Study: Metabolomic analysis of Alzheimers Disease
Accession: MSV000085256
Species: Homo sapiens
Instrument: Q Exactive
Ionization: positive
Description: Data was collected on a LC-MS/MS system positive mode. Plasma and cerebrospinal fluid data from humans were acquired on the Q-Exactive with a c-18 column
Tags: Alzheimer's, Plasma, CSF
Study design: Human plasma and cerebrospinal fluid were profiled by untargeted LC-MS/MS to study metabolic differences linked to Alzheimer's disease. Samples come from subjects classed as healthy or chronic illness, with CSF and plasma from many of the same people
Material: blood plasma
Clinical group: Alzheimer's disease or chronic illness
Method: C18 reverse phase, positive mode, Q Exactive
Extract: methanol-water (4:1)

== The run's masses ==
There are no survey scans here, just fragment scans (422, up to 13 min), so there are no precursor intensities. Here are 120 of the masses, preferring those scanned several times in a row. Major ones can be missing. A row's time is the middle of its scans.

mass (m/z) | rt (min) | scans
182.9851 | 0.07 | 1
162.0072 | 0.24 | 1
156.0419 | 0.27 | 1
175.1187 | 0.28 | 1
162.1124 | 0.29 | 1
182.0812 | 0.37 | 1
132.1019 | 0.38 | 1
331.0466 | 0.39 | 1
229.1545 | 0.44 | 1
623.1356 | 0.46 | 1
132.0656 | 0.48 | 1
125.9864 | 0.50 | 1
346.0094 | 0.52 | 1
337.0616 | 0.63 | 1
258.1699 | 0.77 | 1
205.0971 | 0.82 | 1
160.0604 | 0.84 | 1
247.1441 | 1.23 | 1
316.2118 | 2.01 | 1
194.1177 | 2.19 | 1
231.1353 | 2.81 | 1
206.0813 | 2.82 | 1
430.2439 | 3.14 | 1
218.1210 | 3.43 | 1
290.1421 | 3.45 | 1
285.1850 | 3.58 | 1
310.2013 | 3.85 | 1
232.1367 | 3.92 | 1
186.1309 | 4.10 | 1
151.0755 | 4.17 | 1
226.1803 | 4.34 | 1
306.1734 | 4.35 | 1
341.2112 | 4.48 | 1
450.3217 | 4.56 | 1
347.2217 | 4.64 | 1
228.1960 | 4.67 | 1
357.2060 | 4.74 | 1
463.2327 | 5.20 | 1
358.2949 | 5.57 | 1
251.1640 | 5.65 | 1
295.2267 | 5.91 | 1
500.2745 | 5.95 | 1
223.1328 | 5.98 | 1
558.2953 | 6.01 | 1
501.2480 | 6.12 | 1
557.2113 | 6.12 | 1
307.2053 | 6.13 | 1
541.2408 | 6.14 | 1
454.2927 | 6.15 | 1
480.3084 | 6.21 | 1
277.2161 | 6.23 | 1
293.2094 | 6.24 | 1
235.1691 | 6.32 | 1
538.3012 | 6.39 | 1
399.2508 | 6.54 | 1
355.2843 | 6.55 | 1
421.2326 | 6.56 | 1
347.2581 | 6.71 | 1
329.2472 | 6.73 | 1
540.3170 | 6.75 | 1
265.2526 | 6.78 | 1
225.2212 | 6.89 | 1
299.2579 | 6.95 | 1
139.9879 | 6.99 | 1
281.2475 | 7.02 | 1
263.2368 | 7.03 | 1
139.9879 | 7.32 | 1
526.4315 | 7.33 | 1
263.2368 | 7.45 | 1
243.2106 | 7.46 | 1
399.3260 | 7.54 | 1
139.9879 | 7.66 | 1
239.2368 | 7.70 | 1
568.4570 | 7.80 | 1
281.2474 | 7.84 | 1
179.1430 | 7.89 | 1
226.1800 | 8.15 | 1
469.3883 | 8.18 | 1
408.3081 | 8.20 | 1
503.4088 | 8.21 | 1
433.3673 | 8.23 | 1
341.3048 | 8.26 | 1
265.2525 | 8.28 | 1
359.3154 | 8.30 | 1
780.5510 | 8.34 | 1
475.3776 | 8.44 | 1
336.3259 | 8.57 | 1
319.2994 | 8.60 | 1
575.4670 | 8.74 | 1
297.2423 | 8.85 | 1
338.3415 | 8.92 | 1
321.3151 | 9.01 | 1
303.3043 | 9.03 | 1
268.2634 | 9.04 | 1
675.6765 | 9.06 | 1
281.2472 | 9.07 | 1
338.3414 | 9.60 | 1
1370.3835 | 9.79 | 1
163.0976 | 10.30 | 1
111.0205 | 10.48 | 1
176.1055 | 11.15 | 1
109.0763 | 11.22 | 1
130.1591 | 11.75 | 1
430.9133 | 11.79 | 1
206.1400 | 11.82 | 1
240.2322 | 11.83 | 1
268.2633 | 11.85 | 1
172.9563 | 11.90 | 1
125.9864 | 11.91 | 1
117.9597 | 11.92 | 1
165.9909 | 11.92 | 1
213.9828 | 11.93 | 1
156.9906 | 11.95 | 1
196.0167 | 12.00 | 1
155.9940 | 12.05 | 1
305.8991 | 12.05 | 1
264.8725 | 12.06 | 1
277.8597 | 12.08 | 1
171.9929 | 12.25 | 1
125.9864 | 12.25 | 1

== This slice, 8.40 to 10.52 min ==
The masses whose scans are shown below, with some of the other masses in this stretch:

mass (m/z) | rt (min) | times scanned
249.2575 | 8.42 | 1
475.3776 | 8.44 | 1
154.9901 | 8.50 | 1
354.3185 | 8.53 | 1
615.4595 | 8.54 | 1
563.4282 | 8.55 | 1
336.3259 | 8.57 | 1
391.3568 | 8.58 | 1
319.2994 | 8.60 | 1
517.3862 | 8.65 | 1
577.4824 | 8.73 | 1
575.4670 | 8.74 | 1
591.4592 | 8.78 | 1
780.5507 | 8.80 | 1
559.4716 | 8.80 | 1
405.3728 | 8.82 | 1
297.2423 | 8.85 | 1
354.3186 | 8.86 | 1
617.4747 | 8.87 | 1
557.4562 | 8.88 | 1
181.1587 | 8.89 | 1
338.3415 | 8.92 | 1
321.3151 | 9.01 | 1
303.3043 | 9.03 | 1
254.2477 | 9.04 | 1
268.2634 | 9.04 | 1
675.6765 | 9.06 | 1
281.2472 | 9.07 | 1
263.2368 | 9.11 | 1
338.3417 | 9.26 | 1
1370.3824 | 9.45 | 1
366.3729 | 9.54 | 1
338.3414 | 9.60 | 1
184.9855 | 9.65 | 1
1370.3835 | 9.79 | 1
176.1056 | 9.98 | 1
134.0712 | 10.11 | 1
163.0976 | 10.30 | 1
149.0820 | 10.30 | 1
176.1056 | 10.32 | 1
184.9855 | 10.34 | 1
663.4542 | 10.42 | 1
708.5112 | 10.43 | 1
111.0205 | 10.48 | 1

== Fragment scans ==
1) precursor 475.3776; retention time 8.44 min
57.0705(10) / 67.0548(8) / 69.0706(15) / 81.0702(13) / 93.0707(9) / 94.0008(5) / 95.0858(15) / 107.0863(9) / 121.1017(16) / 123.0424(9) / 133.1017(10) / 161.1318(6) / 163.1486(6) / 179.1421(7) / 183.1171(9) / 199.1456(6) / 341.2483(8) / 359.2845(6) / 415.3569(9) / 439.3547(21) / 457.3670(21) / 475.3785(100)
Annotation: Ion formula probably C30H51O4+. Confidence 0.83.
Possible structures for C30H50O4 [M+H]+ (probability):
CC(C)(O)CCCC(OC=O)C1CCC2(C)C3=C(CCC12C)C1(C)CCC(O)C(C)(C)C1CC3 28%
Sapelin a, CC(C)(O)C1OCC(C2CCC3(C)C4=CCC5C(C)(C)C(O)CCC5(C)C4CCC23C)CC1O 20%
none of these 52%
Fragment ions:
57.0705 C4H9+
67.0548 C5H7+
69.0706 C5H9+
81.0702 C6H9+
93.0707 C7H9+
95.0858 C7H11+
107.0863 C8H11+
121.1017 C9H13+
133.1017 C10H13+
163.1486 C12H19+
183.1171 C14H15+
475.3785 C30H51O4+ precursor

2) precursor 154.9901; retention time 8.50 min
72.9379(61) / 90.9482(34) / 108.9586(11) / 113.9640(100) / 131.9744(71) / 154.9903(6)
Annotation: Reads as inorganic or metal-containing ion. Confidence 0.80.

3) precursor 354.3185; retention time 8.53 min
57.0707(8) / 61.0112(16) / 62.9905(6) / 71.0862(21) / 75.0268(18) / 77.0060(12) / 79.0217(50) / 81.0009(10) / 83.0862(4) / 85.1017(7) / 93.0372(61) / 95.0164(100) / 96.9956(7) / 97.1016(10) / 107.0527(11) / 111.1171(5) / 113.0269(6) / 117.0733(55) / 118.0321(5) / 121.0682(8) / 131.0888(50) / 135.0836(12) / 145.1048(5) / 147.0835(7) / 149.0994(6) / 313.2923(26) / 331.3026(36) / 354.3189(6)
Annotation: Low-mass fragments fit 97.1016 C7H13+, 85.1017 C6H13+, 71.0862 C5H11+. Formula: undetermined. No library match.

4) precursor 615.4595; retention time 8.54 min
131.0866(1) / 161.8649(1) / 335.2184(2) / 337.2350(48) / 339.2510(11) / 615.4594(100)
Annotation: Ion formula probably C36H64NaO6+. Confidence 0.89.
Fragment ions:
337.2350 C18H34NaO4+
339.2510 C18H36NaO4+
615.4594 C36H64NaO6+ precursor

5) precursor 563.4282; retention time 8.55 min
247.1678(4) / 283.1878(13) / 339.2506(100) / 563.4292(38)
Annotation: Ion formula probably C32H60NaO6+. Confidence 0.67.
Fragment ions:
247.1678 C14H24NaO2+
339.2506 C18H36NaO4+
563.4292 C32H60NaO6+ precursor

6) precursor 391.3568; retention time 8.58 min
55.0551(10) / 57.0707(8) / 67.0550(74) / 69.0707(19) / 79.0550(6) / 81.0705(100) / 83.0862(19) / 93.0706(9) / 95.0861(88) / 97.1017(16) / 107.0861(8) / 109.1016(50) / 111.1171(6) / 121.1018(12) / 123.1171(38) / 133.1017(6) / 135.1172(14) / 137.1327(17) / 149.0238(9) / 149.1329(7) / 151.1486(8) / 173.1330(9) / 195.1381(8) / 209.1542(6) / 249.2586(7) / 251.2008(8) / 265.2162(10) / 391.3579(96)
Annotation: C26H47O2+; most likely C26H46O2 as [M+H]+. No structure assigned. Confidence 0.89. Class: Fatty Acyls.
Fragment ions:
55.0551 C4H7+
57.0707 C4H9+
67.0550 C5H7+
69.0707 C5H9+
79.0550 C6H7+
81.0705 C6H9+
83.0862 C6H11+
93.0706 C7H9+
95.0861 C7H11+
97.1017 C7H13+
107.0861 C8H11+
109.1016 C8H13+
111.1171 C8H15+
121.1018 C9H13+
123.1171 C9H15+
133.1017 C10H13+
135.1172 C10H15+
137.1327 C10H17+
149.1329 C11H17+
151.1486 C11H19+
173.1330 C13H17+
195.1381 C12H19O2+
209.1542 C13H21O2+
249.2586 C18H33+
251.2008 C16H27O2+
265.2162 C17H29O2+
391.3579 C26H47O2+ precursor

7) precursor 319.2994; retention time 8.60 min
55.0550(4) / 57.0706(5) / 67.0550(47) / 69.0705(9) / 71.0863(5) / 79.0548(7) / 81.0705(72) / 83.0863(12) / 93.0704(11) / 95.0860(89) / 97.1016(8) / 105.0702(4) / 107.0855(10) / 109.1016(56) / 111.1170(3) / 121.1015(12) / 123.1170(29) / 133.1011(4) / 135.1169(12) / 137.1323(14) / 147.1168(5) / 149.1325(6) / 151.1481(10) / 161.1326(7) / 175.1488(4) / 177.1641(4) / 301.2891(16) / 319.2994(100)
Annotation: C22H39O+; most likely C22H40O2 as [M+H-H2O]+. No structure assigned. Confidence 0.84.
Fragment ions:
55.0550 C4H7+
57.0706 C4H9+
67.0550 C5H7+
69.0705 C5H9+
71.0863 C5H11+
79.0548 C6H7+
81.0705 C6H9+
83.0863 C6H11+
93.0704 C7H9+
95.0860 C7H11+
97.1016 C7H13+
105.0702 C8H9+
107.0855 C8H11+
109.1016 C8H13+
121.1015 C9H13+
123.1170 C9H15+
133.1011 C10H13+
135.1169 C10H15+
137.1323 C10H17+
147.1168 C11H15+
149.1325 C11H17+
151.1481 C11H19+
161.1326 C12H17+
175.1488 C13H19+
177.1641 C13H21+
301.2891 C22H37+
319.2994 C22H39O+ precursor

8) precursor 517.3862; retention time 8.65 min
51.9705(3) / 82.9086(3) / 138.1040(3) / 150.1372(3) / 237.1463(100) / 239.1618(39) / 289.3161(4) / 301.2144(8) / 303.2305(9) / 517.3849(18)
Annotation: Tentative formulas, best first: C30H54NaO5+ 0.19. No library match.

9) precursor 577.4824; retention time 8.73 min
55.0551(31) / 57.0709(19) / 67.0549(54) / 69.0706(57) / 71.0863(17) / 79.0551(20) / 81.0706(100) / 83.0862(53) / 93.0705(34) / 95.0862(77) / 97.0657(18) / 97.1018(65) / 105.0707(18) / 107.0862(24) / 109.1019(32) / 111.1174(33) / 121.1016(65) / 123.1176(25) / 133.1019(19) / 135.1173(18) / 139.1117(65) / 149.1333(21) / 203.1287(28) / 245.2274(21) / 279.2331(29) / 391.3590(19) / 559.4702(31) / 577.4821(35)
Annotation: A weak lead: FA 36:3;O4, C36H66O6, [M+H-H2O]+. Confidence 0.66.
Fragment ions:
55.0551 C4H7+
57.0709 C4H9+
67.0549 C5H7+
69.0706 C5H9+
71.0863 C5H11+
79.0551 C6H7+
81.0706 C6H9+
83.0862 C6H11+
93.0705 C7H9+
95.0862 C7H11+
97.0657 C6H9O+
97.1018 C7H13+
105.0707 C8H9+
107.0862 C8H11+
109.1019 C8H13+
111.1174 C8H15+
121.1016 C9H13+
123.1176 C9H15+
133.1019 C10H13+
135.1173 C10H15+
139.1117 C9H15O+
149.1333 C11H17+
203.1287 C10H19O4+
245.2274 C18H29+
279.2331 C18H31O2+
391.3590 C26H47O2+
577.4821 C36H65O5+ precursor

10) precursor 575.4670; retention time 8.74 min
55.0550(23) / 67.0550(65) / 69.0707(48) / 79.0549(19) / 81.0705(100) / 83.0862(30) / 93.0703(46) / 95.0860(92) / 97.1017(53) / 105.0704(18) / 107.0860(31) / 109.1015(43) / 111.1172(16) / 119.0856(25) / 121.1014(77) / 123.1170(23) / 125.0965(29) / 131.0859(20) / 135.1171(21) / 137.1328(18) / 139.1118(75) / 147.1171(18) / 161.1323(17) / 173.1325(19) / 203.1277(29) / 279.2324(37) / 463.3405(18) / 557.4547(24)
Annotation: Ion formula probably C36H63O5+.
Fragment ions:
55.0550 C4H7+
67.0550 C5H7+
69.0707 C5H9+
79.0549 C6H7+
81.0705 C6H9+
83.0862 C6H11+
93.0703 C7H9+
95.0860 C7H11+
97.1017 C7H13+
105.0704 C8H9+
107.0860 C8H11+
109.1015 C8H13+
111.1172 C8H15+
119.0856 C9H11+
121.1014 C9H13+
123.1170 C9H15+
125.0965 C8H13O+
131.0859 C10H11+
135.1171 C10H15+
137.1328 C10H17+
139.1118 C9H15O+
147.1171 C11H15+
161.1323 C12H17+
173.1325 C13H17+
203.1277 C10H19O4+
279.2324 C18H31O2+

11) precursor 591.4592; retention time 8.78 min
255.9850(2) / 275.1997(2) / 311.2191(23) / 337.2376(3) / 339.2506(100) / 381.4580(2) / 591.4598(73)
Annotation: Ion formula probably C34H64NaO6+.

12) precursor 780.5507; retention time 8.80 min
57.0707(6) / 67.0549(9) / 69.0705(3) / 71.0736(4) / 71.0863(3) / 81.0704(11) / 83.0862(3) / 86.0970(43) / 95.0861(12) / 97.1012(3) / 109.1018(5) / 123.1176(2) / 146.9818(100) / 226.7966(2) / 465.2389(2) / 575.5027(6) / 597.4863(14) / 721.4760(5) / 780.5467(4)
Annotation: C42H80NNaO8P+; most likely C42H80NO8P as [M+Na]+. No structure assigned. Confidence 0.88. Class: Glycerophospholipids.
Fragment ions:
57.0707 C4H9+
67.0549 C5H7+
81.0704 C6H9+
86.0970 C5H12N+
95.0861 C7H11+
109.1018 C8H13+
146.9818 C2H5NaO4P+
575.5027 C35H68NaO4+
780.5467 C42H80NNaO8P+ precursor

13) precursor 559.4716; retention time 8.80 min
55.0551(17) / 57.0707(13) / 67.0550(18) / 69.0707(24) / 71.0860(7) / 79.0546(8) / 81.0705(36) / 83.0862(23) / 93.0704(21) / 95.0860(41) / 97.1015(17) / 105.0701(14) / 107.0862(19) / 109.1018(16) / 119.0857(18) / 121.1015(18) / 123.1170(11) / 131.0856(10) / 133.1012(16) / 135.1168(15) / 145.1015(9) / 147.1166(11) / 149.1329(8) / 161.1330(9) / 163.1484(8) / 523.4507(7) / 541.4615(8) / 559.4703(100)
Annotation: Elutes with scan 9, and the two masses fit one molecule, C36H66O6, as [M+H-H2O]+ there and [M+H-2H2O]+ here. Without that clue: Low-mass fragments fit 163.1484 C12H19+, 161.1330 C12H17+, 149.1329 C11H17+, 145.1015 C11H13+, 135.1168 C10H15+, 133.1012 C10H13+, 131.0856 C10H11+, 123.1170 C9H15+, 121.1015 C9H13+, 119.0857 C9H11+, 109.1018 C8H13+, 107.0862 C8H11+, 105.0701 C8H9+, 97.1015 C7H13+, 95.0860 C7H11+, 93.0704 C7H9+, 83.0862 C6H11+, 81.0705 C6H9+, 79.0546 C6H7+, 71.0860 C5H11+. Formula: undetermined. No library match.

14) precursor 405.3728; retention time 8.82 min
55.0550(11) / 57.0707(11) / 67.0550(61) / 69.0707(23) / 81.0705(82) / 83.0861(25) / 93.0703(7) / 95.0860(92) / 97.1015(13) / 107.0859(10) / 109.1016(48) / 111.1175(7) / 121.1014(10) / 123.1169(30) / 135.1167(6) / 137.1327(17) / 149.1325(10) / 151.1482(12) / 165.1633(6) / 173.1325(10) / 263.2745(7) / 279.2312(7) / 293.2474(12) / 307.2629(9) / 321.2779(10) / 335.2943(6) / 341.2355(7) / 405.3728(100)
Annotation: C27H49O2+; most likely C27H48O2 as [M+H]+. No structure assigned. Confidence 0.88. Class: Fatty Acyls.
Fragment ions:
55.0550 C4H7+
57.0707 C4H9+
67.0550 C5H7+
69.0707 C5H9+
81.0705 C6H9+
83.0861 C6H11+
93.0703 C7H9+
95.0860 C7H11+
97.1015 C7H13+
107.0859 C8H11+
109.1016 C8H13+
111.1175 C8H15+
121.1014 C9H13+
123.1169 C9H15+
135.1167 C10H15+
137.1327 C10H17+
149.1325 C11H17+
151.1482 C11H19+
173.1325 C13H17+
263.2745 C19H35+
405.3728 C27H49O2+ precursor

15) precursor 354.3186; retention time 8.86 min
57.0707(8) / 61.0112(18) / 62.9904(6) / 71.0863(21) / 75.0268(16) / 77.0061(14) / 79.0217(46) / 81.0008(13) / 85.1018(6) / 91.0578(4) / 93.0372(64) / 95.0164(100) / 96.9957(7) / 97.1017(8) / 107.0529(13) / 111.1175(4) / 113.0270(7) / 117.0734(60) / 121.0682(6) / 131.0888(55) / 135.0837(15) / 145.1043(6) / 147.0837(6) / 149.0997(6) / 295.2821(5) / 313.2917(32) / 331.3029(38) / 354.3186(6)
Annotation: Low-mass fragments fit 97.1017 C7H13+, 85.1018 C6H13+, 71.0863 C5H11+. Formula: undetermined. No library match.

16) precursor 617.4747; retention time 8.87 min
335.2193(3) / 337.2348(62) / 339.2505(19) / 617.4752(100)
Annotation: Ion formula probably C36H66NaO6+.

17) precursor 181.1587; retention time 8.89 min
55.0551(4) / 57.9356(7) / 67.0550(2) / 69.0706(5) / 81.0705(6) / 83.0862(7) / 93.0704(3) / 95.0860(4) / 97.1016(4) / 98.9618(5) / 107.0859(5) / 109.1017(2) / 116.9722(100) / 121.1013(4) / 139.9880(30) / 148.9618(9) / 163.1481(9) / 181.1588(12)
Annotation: Composition C12H21O+; not identified further. Some main peaks are unassigned, so the spectrum may be mixed.

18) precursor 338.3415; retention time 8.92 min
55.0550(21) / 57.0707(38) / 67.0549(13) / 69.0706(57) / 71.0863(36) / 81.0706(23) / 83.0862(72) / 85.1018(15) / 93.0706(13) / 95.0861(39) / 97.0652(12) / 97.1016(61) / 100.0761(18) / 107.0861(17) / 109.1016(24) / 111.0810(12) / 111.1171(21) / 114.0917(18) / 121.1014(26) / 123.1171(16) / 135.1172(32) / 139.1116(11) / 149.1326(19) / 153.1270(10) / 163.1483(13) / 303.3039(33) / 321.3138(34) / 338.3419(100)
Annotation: C22H44NO+; most likely C22H43NO as [M+H]+. No structure assigned. Confidence 0.94. Class: Fatty Acyls.
Fragment ions:
55.0550 C4H7+
57.0707 C4H9+
67.0549 C5H7+
69.0706 C5H9+
71.0863 C5H11+
81.0706 C6H9+
83.0862 C6H11+
85.1018 C6H13+
93.0706 C7H9+
95.0861 C7H11+
97.0652 C6H9O+
97.1016 C7H13+
100.0761 C5H10NO+
107.0861 C8H11+
109.1016 C8H13+
111.0810 C7H11O+
111.1171 C8H15+
114.0917 C6H12NO+
121.1014 C9H13+
123.1171 C9H15+
135.1172 C10H15+
139.1116 C9H15O+
149.1326 C11H17+
153.1270 C10H17O+
163.1483 C12H19+
338.3419 C22H44NO+ precursor

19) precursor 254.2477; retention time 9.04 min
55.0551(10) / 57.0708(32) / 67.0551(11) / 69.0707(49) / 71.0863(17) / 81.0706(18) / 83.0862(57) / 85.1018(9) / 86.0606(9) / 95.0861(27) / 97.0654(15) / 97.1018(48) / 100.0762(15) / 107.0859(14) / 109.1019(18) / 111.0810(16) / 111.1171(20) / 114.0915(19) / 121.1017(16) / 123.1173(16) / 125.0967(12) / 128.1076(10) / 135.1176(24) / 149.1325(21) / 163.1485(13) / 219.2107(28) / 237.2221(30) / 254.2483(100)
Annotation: C16H32NO+; most likely C16H31NO as [M+H]+. No structure assigned. Confidence 0.75. Class: Fatty Acyls.
Fragment ions:
55.0551 C4H7+
57.0708 C4H9+
67.0551 C5H7+
69.0707 C5H9+
71.0863 C5H11+
81.0706 C6H9+
83.0862 C6H11+
85.1018 C6H13+
86.0606 C4H8NO+
95.0861 C7H11+
97.0654 C6H9O+
97.1018 C7H13+
100.0762 C5H10NO+
107.0859 C8H11+
109.1019 C8H13+
111.0810 C7H11O+
111.1171 C8H15+
114.0915 C6H12NO+
121.1017 C9H13+
123.1173 C9H15+
125.0967 C8H13O+
128.1076 C7H14NO+
135.1176 C10H15+
219.2107 C16H27+
237.2221 C16H29O+
254.2483 C16H32NO+ precursor

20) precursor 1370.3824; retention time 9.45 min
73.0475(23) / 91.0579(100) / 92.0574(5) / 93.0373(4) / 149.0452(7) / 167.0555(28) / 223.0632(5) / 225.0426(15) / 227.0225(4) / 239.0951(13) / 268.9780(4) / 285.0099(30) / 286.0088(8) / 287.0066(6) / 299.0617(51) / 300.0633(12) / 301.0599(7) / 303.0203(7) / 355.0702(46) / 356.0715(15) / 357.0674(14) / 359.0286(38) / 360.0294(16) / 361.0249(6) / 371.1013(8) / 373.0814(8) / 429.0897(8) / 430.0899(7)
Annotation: Reads as siloxane background ion. Confidence 0.95.

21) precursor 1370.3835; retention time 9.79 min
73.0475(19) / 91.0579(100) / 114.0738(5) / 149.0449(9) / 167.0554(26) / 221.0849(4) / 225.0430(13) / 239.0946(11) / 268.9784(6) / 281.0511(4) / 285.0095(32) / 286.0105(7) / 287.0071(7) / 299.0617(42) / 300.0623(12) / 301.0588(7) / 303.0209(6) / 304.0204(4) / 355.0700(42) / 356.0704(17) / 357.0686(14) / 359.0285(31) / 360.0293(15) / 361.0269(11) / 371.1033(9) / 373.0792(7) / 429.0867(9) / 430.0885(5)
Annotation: Reads as siloxane background ion. Confidence 0.95.

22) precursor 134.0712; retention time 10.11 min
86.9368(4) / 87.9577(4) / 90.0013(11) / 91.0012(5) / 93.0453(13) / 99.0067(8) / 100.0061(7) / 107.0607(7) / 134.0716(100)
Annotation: Composition C7H8N3+; not identified further.

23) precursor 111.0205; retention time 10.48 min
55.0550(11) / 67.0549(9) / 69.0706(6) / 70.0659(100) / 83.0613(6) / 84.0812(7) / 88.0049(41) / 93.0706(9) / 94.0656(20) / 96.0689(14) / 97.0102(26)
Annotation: Formula: undetermined. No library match.

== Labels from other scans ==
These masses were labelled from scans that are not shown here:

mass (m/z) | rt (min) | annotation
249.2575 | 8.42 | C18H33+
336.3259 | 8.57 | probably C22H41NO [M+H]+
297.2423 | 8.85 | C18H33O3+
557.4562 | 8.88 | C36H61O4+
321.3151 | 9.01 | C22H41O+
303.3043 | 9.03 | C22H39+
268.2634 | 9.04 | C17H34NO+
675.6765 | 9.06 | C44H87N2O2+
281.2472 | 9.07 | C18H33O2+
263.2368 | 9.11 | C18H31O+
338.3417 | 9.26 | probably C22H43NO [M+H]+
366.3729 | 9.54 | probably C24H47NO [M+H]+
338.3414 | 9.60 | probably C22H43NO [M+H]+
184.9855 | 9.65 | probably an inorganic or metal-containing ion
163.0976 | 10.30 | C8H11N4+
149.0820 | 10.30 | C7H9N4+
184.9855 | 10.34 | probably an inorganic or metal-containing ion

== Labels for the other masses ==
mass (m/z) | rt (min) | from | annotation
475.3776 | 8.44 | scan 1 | tentatively C30H51O4+
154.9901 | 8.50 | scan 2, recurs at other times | probably an inorganic or metal-containing ion (perhaps background, or a peak's tail)
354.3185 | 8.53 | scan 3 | not assigned
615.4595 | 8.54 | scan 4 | tentatively C36H64NaO6+
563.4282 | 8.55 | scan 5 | tentatively C32H60NaO6+
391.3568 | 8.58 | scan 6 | probably C26H46O2 [M+H]+
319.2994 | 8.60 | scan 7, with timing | probably [M+H-NH3]+ of the molecule that gives 336.3259 (C22H41NO)
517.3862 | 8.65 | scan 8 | not assigned
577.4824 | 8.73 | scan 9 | tentatively FA 36:3;O4, C36H66O6 [M+H-H2O]+
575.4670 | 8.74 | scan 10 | tentatively C36H63O5+
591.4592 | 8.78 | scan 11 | tentatively C34H64NaO6+
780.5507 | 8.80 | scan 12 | probably C42H80NO8P [M+Na]+
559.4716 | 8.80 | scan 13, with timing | probably [M+H-2H2O]+ of the molecule that gives 577.4824 (tentatively FA 36:3;O4)
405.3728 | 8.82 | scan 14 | probably C27H48O2 [M+H]+
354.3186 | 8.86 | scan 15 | not assigned
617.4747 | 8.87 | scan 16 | tentatively C36H66NaO6+
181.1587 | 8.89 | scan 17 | probably C12H21O+ (the spectrum may be mixed)
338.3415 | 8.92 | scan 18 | probably C22H43NO [M+H]+
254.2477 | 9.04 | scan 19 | probably C16H31NO [M+H]+
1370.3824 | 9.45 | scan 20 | probably a siloxane background ion
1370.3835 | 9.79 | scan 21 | probably a siloxane background ion
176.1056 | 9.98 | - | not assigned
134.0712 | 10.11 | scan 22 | probably C7H8N3+
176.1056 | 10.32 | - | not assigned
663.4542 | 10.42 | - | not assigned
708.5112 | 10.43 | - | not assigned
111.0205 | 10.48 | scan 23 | not assigned

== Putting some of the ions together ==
- At 8.57 min, 2 masses probably come from one molecule, C22H41NO: 336.3259 [M+H]+ and 319.2994 [M+H-NH3]+.
- At 8.73 min, 2 masses probably come from one molecule, tentatively FA 36:3;O4 (C36H66O6): 577.4824 [M+H-H2O]+ and 559.4716 [M+H-2H2O]+.